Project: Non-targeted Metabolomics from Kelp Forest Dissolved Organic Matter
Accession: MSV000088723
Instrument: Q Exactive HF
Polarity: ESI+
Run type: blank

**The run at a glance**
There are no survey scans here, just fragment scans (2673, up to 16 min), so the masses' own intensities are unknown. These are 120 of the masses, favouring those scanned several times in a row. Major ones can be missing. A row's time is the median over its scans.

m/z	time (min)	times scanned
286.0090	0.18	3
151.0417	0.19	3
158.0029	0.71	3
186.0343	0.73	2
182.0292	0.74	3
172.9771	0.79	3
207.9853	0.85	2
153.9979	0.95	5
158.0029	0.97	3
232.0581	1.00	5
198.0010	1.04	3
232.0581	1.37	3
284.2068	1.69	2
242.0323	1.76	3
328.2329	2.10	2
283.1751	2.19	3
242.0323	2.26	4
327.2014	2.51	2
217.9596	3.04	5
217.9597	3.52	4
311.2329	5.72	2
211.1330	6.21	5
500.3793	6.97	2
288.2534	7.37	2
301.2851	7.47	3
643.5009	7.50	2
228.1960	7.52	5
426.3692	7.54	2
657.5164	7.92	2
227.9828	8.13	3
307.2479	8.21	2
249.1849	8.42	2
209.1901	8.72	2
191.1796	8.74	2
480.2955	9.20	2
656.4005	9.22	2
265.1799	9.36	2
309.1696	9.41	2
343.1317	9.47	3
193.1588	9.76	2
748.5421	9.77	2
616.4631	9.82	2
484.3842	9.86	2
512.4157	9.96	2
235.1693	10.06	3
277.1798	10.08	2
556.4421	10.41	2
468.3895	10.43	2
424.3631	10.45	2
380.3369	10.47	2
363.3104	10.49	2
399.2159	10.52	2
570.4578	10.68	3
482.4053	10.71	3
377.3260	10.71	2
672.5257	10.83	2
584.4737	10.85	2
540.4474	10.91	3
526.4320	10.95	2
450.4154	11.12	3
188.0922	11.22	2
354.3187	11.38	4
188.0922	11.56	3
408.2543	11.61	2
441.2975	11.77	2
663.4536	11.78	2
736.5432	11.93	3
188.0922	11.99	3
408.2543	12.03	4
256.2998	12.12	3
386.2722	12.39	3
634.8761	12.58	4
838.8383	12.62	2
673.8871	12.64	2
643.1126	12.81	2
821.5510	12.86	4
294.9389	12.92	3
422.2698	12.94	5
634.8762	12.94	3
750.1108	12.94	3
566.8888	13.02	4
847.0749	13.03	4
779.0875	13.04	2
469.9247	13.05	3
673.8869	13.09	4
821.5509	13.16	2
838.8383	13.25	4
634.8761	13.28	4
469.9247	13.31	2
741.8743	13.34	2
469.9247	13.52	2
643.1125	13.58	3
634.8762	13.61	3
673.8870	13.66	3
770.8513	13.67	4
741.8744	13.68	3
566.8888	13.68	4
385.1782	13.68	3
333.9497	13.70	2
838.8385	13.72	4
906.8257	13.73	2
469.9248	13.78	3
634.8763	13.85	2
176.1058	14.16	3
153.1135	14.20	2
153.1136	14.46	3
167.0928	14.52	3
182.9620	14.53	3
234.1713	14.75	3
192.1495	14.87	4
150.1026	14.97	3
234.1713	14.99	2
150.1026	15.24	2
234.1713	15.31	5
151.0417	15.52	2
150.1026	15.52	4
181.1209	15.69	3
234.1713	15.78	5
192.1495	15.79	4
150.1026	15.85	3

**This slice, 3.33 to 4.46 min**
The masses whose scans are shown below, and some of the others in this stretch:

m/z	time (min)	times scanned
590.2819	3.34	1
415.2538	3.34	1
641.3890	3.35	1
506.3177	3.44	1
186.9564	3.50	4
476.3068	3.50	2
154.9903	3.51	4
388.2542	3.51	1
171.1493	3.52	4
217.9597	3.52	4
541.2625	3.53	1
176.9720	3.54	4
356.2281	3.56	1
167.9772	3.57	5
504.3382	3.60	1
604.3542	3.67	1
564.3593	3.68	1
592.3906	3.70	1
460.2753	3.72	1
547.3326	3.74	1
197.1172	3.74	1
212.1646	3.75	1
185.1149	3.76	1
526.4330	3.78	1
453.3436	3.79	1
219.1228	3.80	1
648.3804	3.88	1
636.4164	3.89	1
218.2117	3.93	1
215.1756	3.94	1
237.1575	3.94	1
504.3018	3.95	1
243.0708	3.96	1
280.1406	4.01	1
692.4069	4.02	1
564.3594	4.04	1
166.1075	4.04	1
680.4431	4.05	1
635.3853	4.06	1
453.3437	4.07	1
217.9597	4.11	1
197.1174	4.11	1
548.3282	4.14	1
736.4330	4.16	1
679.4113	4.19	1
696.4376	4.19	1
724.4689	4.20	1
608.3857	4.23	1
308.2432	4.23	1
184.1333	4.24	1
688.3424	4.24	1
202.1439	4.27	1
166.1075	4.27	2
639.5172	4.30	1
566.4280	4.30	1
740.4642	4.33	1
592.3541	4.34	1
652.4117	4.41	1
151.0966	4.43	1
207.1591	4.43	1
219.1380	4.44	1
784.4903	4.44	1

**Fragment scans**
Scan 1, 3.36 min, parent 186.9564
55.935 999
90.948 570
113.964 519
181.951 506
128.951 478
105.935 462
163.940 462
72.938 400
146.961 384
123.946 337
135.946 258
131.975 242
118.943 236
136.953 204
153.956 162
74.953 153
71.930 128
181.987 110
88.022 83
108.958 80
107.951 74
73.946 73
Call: Likely inorganic or metal-containing ion.

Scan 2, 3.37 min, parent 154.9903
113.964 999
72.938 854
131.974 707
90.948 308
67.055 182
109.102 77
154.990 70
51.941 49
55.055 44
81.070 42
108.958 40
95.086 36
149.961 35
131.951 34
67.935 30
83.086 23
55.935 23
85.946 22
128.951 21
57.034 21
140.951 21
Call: Likely inorganic or metal-containing ion.

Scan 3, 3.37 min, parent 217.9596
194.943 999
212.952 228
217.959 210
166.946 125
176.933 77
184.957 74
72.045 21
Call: Likely inorganic or metal-containing ion.

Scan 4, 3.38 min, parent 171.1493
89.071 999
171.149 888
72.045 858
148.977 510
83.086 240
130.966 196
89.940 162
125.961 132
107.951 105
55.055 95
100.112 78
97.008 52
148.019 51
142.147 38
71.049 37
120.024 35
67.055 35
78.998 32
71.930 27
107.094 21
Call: Ion C9H19N2O+, likely [M+H]+ of C9H18N2O; structure open.
Peak formulas, by exact mass:
m/z 55.055 C4H7+ (loss of C5H12N2O)
m/z 72.045 C3H6NO+ (loss of C6H13N)
m/z 83.086 C6H11+ (loss of C3H8N2O)
m/z 89.071 C3H9N2O+ (loss of C6H10)
m/z 100.112 C6H14N+ (loss of C3H5NO)
m/z 171.149 C9H19N2O+ precursor
Candidates for C9H18N2O [M+H]+, with the chance of each:
3-Cyclohexyl-1,1-dimethylurea, CN(C)C(=O)NC1CCCCC1 (38%)
something else (62%)

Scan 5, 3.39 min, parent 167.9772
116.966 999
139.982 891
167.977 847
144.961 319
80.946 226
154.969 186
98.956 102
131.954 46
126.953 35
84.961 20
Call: Likely inorganic or metal-containing ion.

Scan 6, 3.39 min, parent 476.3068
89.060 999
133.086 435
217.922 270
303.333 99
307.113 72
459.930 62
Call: Likely decaethylene glycol, OCCOCCOCCOCCOCCOCCOCCOCCOCCOCCO (C20H42O11, [M+NH4]+).
Peak formulas, by exact mass:
m/z 89.060 C4H9O2+
m/z 133.086 C6H13O3+
Candidates for C20H42O11 [M+NH4]+, with the chance of each:
decaethylene glycol, OCCOCCOCCOCCOCCOCCOCCOCCOCCOCCO (84%)
COC(COCCOCCOCCOCCOCCOCCOCCOCCO)OC (4%)
something else (12%)

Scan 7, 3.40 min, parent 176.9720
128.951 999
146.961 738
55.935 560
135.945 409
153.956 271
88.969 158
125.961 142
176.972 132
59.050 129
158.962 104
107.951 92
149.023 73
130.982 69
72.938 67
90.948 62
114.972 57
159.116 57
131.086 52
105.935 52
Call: Likely inorganic or metal-containing ion.

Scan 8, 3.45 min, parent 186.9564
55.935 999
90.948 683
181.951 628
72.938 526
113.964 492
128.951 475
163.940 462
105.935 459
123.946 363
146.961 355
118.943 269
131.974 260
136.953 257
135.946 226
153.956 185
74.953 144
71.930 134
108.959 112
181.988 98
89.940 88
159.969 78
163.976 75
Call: Likely inorganic or metal-containing ion.

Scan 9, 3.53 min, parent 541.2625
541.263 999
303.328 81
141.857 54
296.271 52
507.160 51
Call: Ion formula probably C22H46KO12+. This ion alone may not settle the call.

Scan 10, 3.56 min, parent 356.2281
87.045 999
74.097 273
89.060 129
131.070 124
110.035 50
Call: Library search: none. Ranked ion formulas (unconfirmed): C15H34NO8+ 0.78. Assuming C15H34NO8+: peaks explained: 131.070 C6H11O3+, 89.060 C4H9O2+, 87.045 C4H7O2+.

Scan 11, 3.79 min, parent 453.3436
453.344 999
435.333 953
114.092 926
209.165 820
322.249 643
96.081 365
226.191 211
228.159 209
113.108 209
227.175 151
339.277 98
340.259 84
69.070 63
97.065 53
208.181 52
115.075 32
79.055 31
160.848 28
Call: Ion formula C24H45N4O4+; adduct and structure open.
Peak formulas, by exact mass:
m/z 69.070 C5H9+
m/z 96.081 C6H10N+
m/z 97.065 C6H9O+
m/z 113.108 C6H13N2+
m/z 114.092 C6H12NO+
m/z 208.181 C12H22N3+
m/z 209.165 C12H21N2O+
m/z 226.191 C12H24N3O+
m/z 227.175 C12H23N2O2+
m/z 228.159 C12H22NO3+
m/z 322.249 C18H32N3O2+ (loss of C6H13NO2)
m/z 339.277 C18H35N4O2+ (loss of C6H10O2)
m/z 453.344 C24H45N4O4+ precursor

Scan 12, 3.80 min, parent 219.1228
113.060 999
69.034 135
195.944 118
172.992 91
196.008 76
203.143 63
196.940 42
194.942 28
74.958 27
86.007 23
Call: Ion C10H19O5+, likely [M+H]+ of C10H18O5; structure open. The call may need more than this one scan.
Peak formulas, by exact mass:
m/z 69.034 C4H5O+ (loss of C6H14O4)
m/z 113.060 C6H9O2+ (loss of C4H10O3)

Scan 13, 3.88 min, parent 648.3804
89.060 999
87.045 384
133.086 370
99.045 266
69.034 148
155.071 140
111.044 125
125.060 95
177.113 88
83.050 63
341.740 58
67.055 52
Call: Ion C28H58NO15+, likely [M+NH4]+ of C28H54O15; structure open.
Peak formulas, by exact mass:
m/z 67.055 C5H7+
m/z 69.034 C4H5O+
m/z 83.050 C5H7O+
m/z 87.045 C4H7O2+
m/z 89.060 C4H9O2+
m/z 99.045 C5H7O2+
m/z 111.044 C6H7O2+
m/z 125.060 C7H9O2+
m/z 133.086 C6H13O3+
m/z 155.071 C8H11O3+
m/z 177.113 C8H17O4+

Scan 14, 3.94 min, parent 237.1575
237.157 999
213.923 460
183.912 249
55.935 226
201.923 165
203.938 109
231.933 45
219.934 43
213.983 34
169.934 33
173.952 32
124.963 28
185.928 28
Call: Ion formula C11H22N2NaO2+; adduct and structure open. This ion alone may not settle the call. Some main peaks are unassigned, so the spectrum may be mixed.

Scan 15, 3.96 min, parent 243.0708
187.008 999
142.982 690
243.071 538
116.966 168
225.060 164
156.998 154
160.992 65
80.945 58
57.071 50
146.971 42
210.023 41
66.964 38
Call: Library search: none. Formula: undetermined. Precursor loses H2O to 225.060, C4H8 to 187.008.

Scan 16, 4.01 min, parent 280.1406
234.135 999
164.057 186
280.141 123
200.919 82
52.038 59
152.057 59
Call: Ion C12H18N5O3+, likely [M+H]+ of C12H17N5O3; structure open.
Peak formulas, by exact mass:
m/z 152.057 C5H6N5O+ (loss of C7H12O2)
m/z 164.057 C6H6N5O+ (loss of C6H12O2)
m/z 234.135 C11H16N5O+ (loss of CH2O2)
m/z 280.141 C12H18N5O3+ precursor

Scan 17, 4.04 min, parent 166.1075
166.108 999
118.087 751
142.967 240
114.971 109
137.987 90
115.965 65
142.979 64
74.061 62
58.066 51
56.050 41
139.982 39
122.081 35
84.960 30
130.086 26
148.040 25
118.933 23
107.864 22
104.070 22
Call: Ion formula C6H16NO4+; adduct and structure open.
Peak formulas, by exact mass:
m/z 56.050 C3H6N+
m/z 58.066 C3H8N+ (loss of C3H8O4)
m/z 74.061 C3H8NO+ (loss of C3H8O3)
m/z 118.087 C5H12NO2+ (loss of CH4O2)
m/z 122.081 C4H12NO3+ (loss of C2H4O)
m/z 166.108 C6H16NO4+ precursor
Candidates for C6H15NO4 [M+H]+, with the chance of each:
2-hydroxy-N,N-bis(2-hydroxyethyl)ethanamine oxide, [O-][N+](CCO)(CCO)CCO (45%)
something else (55%)

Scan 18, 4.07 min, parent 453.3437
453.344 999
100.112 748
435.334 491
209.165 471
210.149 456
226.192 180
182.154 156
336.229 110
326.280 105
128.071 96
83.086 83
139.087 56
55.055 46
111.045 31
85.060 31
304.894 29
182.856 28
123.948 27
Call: Ion formula C24H45N4O4+; adduct and structure open.
Peak formulas, by exact mass:
m/z 55.055 C4H7+
m/z 83.086 C6H11+
m/z 100.112 C6H14N+
m/z 111.045 C6H7O2+
m/z 128.071 C6H10NO2+
m/z 139.087 C7H11N2O+
m/z 182.154 C11H20NO+
m/z 209.165 C12H21N2O+
m/z 210.149 C12H20NO2+
m/z 226.192 C12H24N3O+
m/z 326.280 C18H36N3O2+ (loss of C6H9NO2)
m/z 336.229 C18H30N3O3+ (loss of C6H15NO)
m/z 435.334 C24H43N4O3+ (loss of H2O)
m/z 453.344 C24H45N4O4+ precursor

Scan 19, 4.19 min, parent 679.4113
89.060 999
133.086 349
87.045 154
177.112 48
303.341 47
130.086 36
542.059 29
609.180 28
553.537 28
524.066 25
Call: Likely HO-PEG15-OH, OCCOCCOCCOCCOCCOCCOCCOCCOCCOCCOCCOCCOCCOCCOCCO (C30H62O16, [M+H]+).
Peak formulas, by exact mass:
m/z 87.045 C4H7O2+
m/z 89.060 C4H9O2+
m/z 133.086 C6H13O3+
m/z 177.112 C8H17O4+
Candidates for C30H62O16 [M+H]+, with the chance of each:
HO-PEG15-OH, OCCOCCOCCOCCOCCOCCOCCOCCOCCOCCOCCOCCOCCOCCOCCO (85%)
something else (15%)

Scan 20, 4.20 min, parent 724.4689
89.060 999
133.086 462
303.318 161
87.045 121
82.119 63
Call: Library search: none. Ranked ion formulas (unconfirmed): C36H72NO9P2+ 0.14. Fragments with one fitting formula: 133.086 C6H13O3+, 89.060 C4H9O2+, 87.045 C4H7O2+.

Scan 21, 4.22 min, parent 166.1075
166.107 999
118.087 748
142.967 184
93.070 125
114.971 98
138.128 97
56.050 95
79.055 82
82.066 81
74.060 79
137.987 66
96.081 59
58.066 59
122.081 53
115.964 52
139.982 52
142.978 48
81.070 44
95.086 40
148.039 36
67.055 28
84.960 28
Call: Ion formula C6H16NO4+; adduct and structure open. This scan alone may not settle the call.
Peak formulas, by exact mass:
m/z 56.050 C3H6N+
m/z 58.066 C3H8N+ (loss of C3H8O4)
m/z 74.060 C3H8NO+ (loss of C3H8O3)
m/z 82.066 C5H8N+
m/z 118.087 C5H12NO2+ (loss of CH4O2)
m/z 122.081 C4H12NO3+ (loss of C2H4O)
m/z 166.107 C6H16NO4+ precursor
Candidates for C6H15NO4 [M+H]+, with the chance of each:
2-hydroxy-N,N-bis(2-hydroxyethyl)ethanamine oxide, [O-][N+](CCO)(CCO)CCO (40%)
something else (60%)

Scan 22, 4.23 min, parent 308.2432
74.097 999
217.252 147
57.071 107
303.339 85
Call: Ion formula probably C15H34NO5+.
Peak formulas, by exact mass:
m/z 57.071 C4H9+
m/z 74.097 C4H12N+

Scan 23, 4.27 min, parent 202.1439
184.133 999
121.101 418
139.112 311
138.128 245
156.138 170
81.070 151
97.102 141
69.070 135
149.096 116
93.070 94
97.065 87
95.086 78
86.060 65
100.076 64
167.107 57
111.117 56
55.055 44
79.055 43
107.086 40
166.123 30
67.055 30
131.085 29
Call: Tentatively 10-amino-10-oxodecanoic acid, NC(=O)CCCCCCCCC(=O)O (C10H19NO3, [M+H]+).
Peak formulas, by exact mass:
m/z 55.055 C4H7+ (loss of C6H13NO3)
m/z 69.070 C5H9+ (loss of C5H11NO3)
m/z 79.055 C6H7+
m/z 81.070 C6H9+ (loss of C4H11NO3)
m/z 86.060 C4H8NO+ (loss of C6H12O2)
m/z 93.070 C7H9+
m/z 95.086 C7H11+ (loss of C3H9NO3)
m/z 97.065 C6H9O+ (loss of C4H11NO2)
m/z 97.102 C7H13+ (loss of C3H7NO3)
m/z 100.076 C5H10NO+ (loss of C5H10O2)
m/z 111.117 C8H15+ (loss of C2H5NO3)
m/z 121.101 C9H13+
m/z 138.128 C9H16N+ (loss of CH2O2 + H2O)
m/z 139.112 C9H15O+ (loss of CH5NO2)
m/z 149.096 C10H13O+ (loss of 2 H2O + NH3)
m/z 156.138 C9H18NO+ (loss of CH2O2)
m/z 167.107 C10H15O2+ (loss of H2O + NH3)
m/z 184.133 C10H18NO2+ (loss of H2O)
Candidates for C10H19NO3 [M+H]+, with the chance of each:
10-amino-10-oxodecanoic acid, NC(=O)CCCCCCCCC(=O)O (62%)
8-amino-3,6-dimethyl-8-oxooctanoic acid, CC(CCC(C)CC(=O)O)CC(N)=O (8%)
something else (30%)

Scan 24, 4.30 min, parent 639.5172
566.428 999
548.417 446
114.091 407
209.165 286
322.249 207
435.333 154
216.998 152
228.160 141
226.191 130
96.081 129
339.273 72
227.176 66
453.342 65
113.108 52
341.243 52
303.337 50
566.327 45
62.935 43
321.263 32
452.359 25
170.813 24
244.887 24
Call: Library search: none. Formula: undetermined. Fragments with one fitting formula: 114.091 C6H12NO+, 113.108 C6H13N2+, 96.081 C6H10N+.

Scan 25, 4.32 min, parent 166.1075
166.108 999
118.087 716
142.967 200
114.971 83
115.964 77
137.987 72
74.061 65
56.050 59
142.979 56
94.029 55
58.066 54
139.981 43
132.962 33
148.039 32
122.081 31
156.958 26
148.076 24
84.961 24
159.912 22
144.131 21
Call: Ion formula C6H16NO4+; adduct and structure open.
Peak formulas, by exact mass:
m/z 56.050 C3H6N+
m/z 58.066 C3H8N+ (loss of C3H8O4)
m/z 74.061 C3H8NO+ (loss of C3H8O3)
m/z 118.087 C5H12NO2+ (loss of CH4O2)
m/z 122.081 C4H12NO3+ (loss of C2H4O)
m/z 166.108 C6H16NO4+ precursor
Candidates for C6H15NO4 [M+H]+, with the chance of each:
2-hydroxy-N,N-bis(2-hydroxyethyl)ethanamine oxide, [O-][N+](CCO)(CCO)CCO (45%)
something else (55%)

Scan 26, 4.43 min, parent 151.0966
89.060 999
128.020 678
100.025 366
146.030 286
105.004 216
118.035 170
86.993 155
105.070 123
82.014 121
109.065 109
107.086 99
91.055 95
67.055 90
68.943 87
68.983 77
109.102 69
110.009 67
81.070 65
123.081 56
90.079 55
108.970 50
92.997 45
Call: Likely Triethylene glycol, OCCOCCOCCO (C6H14O4, [M+H]+). Some main peaks are unassigned, so the spectrum may be mixed.

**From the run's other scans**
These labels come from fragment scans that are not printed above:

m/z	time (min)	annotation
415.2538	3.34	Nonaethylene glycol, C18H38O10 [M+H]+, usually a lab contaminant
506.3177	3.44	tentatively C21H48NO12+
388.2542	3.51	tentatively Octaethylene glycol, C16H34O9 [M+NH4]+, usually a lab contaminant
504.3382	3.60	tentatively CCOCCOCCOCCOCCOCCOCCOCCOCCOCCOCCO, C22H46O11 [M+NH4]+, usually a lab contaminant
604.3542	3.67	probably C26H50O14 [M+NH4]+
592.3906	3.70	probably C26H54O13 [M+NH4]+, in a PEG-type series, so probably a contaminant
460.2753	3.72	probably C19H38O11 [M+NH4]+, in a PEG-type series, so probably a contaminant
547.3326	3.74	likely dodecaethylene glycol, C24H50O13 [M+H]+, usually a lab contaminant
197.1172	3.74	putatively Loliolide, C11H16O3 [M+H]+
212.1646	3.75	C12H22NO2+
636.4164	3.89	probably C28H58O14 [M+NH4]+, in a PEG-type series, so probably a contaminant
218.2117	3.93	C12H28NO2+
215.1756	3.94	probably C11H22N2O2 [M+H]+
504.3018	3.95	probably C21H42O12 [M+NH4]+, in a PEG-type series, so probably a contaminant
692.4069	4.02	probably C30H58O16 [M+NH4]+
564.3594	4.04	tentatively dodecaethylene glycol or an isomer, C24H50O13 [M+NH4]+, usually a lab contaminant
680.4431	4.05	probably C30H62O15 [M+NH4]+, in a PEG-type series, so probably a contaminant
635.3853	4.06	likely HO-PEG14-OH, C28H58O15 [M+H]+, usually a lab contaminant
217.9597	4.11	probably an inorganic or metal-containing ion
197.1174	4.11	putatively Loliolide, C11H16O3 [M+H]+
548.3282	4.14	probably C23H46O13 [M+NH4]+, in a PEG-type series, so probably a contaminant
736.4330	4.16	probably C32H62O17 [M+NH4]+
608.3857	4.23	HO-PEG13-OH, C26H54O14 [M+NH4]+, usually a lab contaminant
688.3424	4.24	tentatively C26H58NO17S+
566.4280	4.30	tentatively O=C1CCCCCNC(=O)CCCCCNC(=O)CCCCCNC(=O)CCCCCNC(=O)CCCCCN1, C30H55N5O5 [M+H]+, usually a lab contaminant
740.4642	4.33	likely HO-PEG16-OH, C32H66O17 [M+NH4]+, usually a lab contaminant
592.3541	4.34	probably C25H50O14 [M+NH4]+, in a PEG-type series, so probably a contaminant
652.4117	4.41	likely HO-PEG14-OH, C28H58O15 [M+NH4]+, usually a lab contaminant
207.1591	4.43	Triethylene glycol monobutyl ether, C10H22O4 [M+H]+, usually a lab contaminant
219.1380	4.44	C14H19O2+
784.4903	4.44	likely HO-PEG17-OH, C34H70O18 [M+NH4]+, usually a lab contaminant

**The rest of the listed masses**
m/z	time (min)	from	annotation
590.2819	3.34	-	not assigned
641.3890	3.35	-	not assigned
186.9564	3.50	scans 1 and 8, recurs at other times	probably an inorganic or metal-containing ion (perhaps background, or a peak's tail)
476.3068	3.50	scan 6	likely decaethylene glycol, C20H42O11 [M+NH4]+, usually a lab contaminant
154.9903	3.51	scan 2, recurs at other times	probably an inorganic or metal-containing ion (perhaps background, or a peak's tail)
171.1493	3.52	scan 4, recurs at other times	probably C9H18N2O [M+H]+ (perhaps background, or a peak's tail)
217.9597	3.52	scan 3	probably an inorganic or metal-containing ion
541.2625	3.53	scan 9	tentatively C22H46KO12+
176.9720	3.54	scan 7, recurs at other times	probably an inorganic or metal-containing ion (perhaps background, or a peak's tail)
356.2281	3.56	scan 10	not assigned
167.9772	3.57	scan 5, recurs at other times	probably an inorganic or metal-containing ion (perhaps background, or a peak's tail)
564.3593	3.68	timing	probably [M+NH4]+ of the molecule that gives 547.3326 (likely dodecaethylene glycol), usually a lab contaminant
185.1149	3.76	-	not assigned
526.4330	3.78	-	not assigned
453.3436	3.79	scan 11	C24H45N4O4+
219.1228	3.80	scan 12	probably C10H18O5 [M+H]+
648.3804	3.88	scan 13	probably C28H54O15 [M+NH4]+
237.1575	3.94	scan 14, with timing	probably [M+Na]+ of the molecule that gives 215.1756 (C11H22N2O2)
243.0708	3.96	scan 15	not assigned
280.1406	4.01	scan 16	probably C12H17N5O3 [M+H]+
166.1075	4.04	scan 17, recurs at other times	C6H16NO4+ (perhaps background, or a peak's tail)
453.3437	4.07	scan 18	C24H45N4O4+
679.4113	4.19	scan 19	likely HO-PEG15-OH, C30H62O16 [M+H]+, usually a lab contaminant
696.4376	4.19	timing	probably [M+NH4]+ of the molecule that gives 679.4113 (likely HO-PEG15-OH), usually a lab contaminant
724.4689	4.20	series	probably a PEG-type polymer or detergent, in a series with steps of C2H4O
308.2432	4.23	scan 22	tentatively C15H34NO5+
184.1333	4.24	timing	probably [M+H-H2O]+ of the molecule that gives 202.1439 (tentatively 10-amino-10-oxodecanoic acid)
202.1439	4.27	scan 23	tentatively 10-amino-10-oxodecanoic acid, C10H19NO3 [M+H]+
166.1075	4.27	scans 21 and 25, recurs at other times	probably C6H16NO4+ (perhaps background, or a peak's tail)
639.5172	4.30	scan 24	not assigned
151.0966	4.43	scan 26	likely Triethylene glycol, C6H14O4 [M+H]+ (the spectrum may be mixed), usually a lab contaminant

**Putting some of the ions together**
- At 3.74 min, 2 masses probably come from one molecule, likely dodecaethylene glycol (C24H50O13), usually a lab contaminant: 547.3326 [M+H]+ and 564.3593 [M+NH4]+.
- At 3.94 min, 2 masses probably come from one molecule, C11H22N2O2: 215.1756 [M+H]+ and 237.1575 [M+Na]+.
- At 4.19 min, 2 masses probably come from one molecule, likely HO-PEG15-OH (C30H62O16), usually a lab contaminant: 679.4113 [M+H]+ and 696.4376 [M+NH4]+.
- At 4.27 min, 2 masses probably come from one molecule, tentatively 10-amino-10-oxodecanoic acid (C10H19NO3): 202.1439 [M+H]+ and 184.1333 [M+H-H2O]+.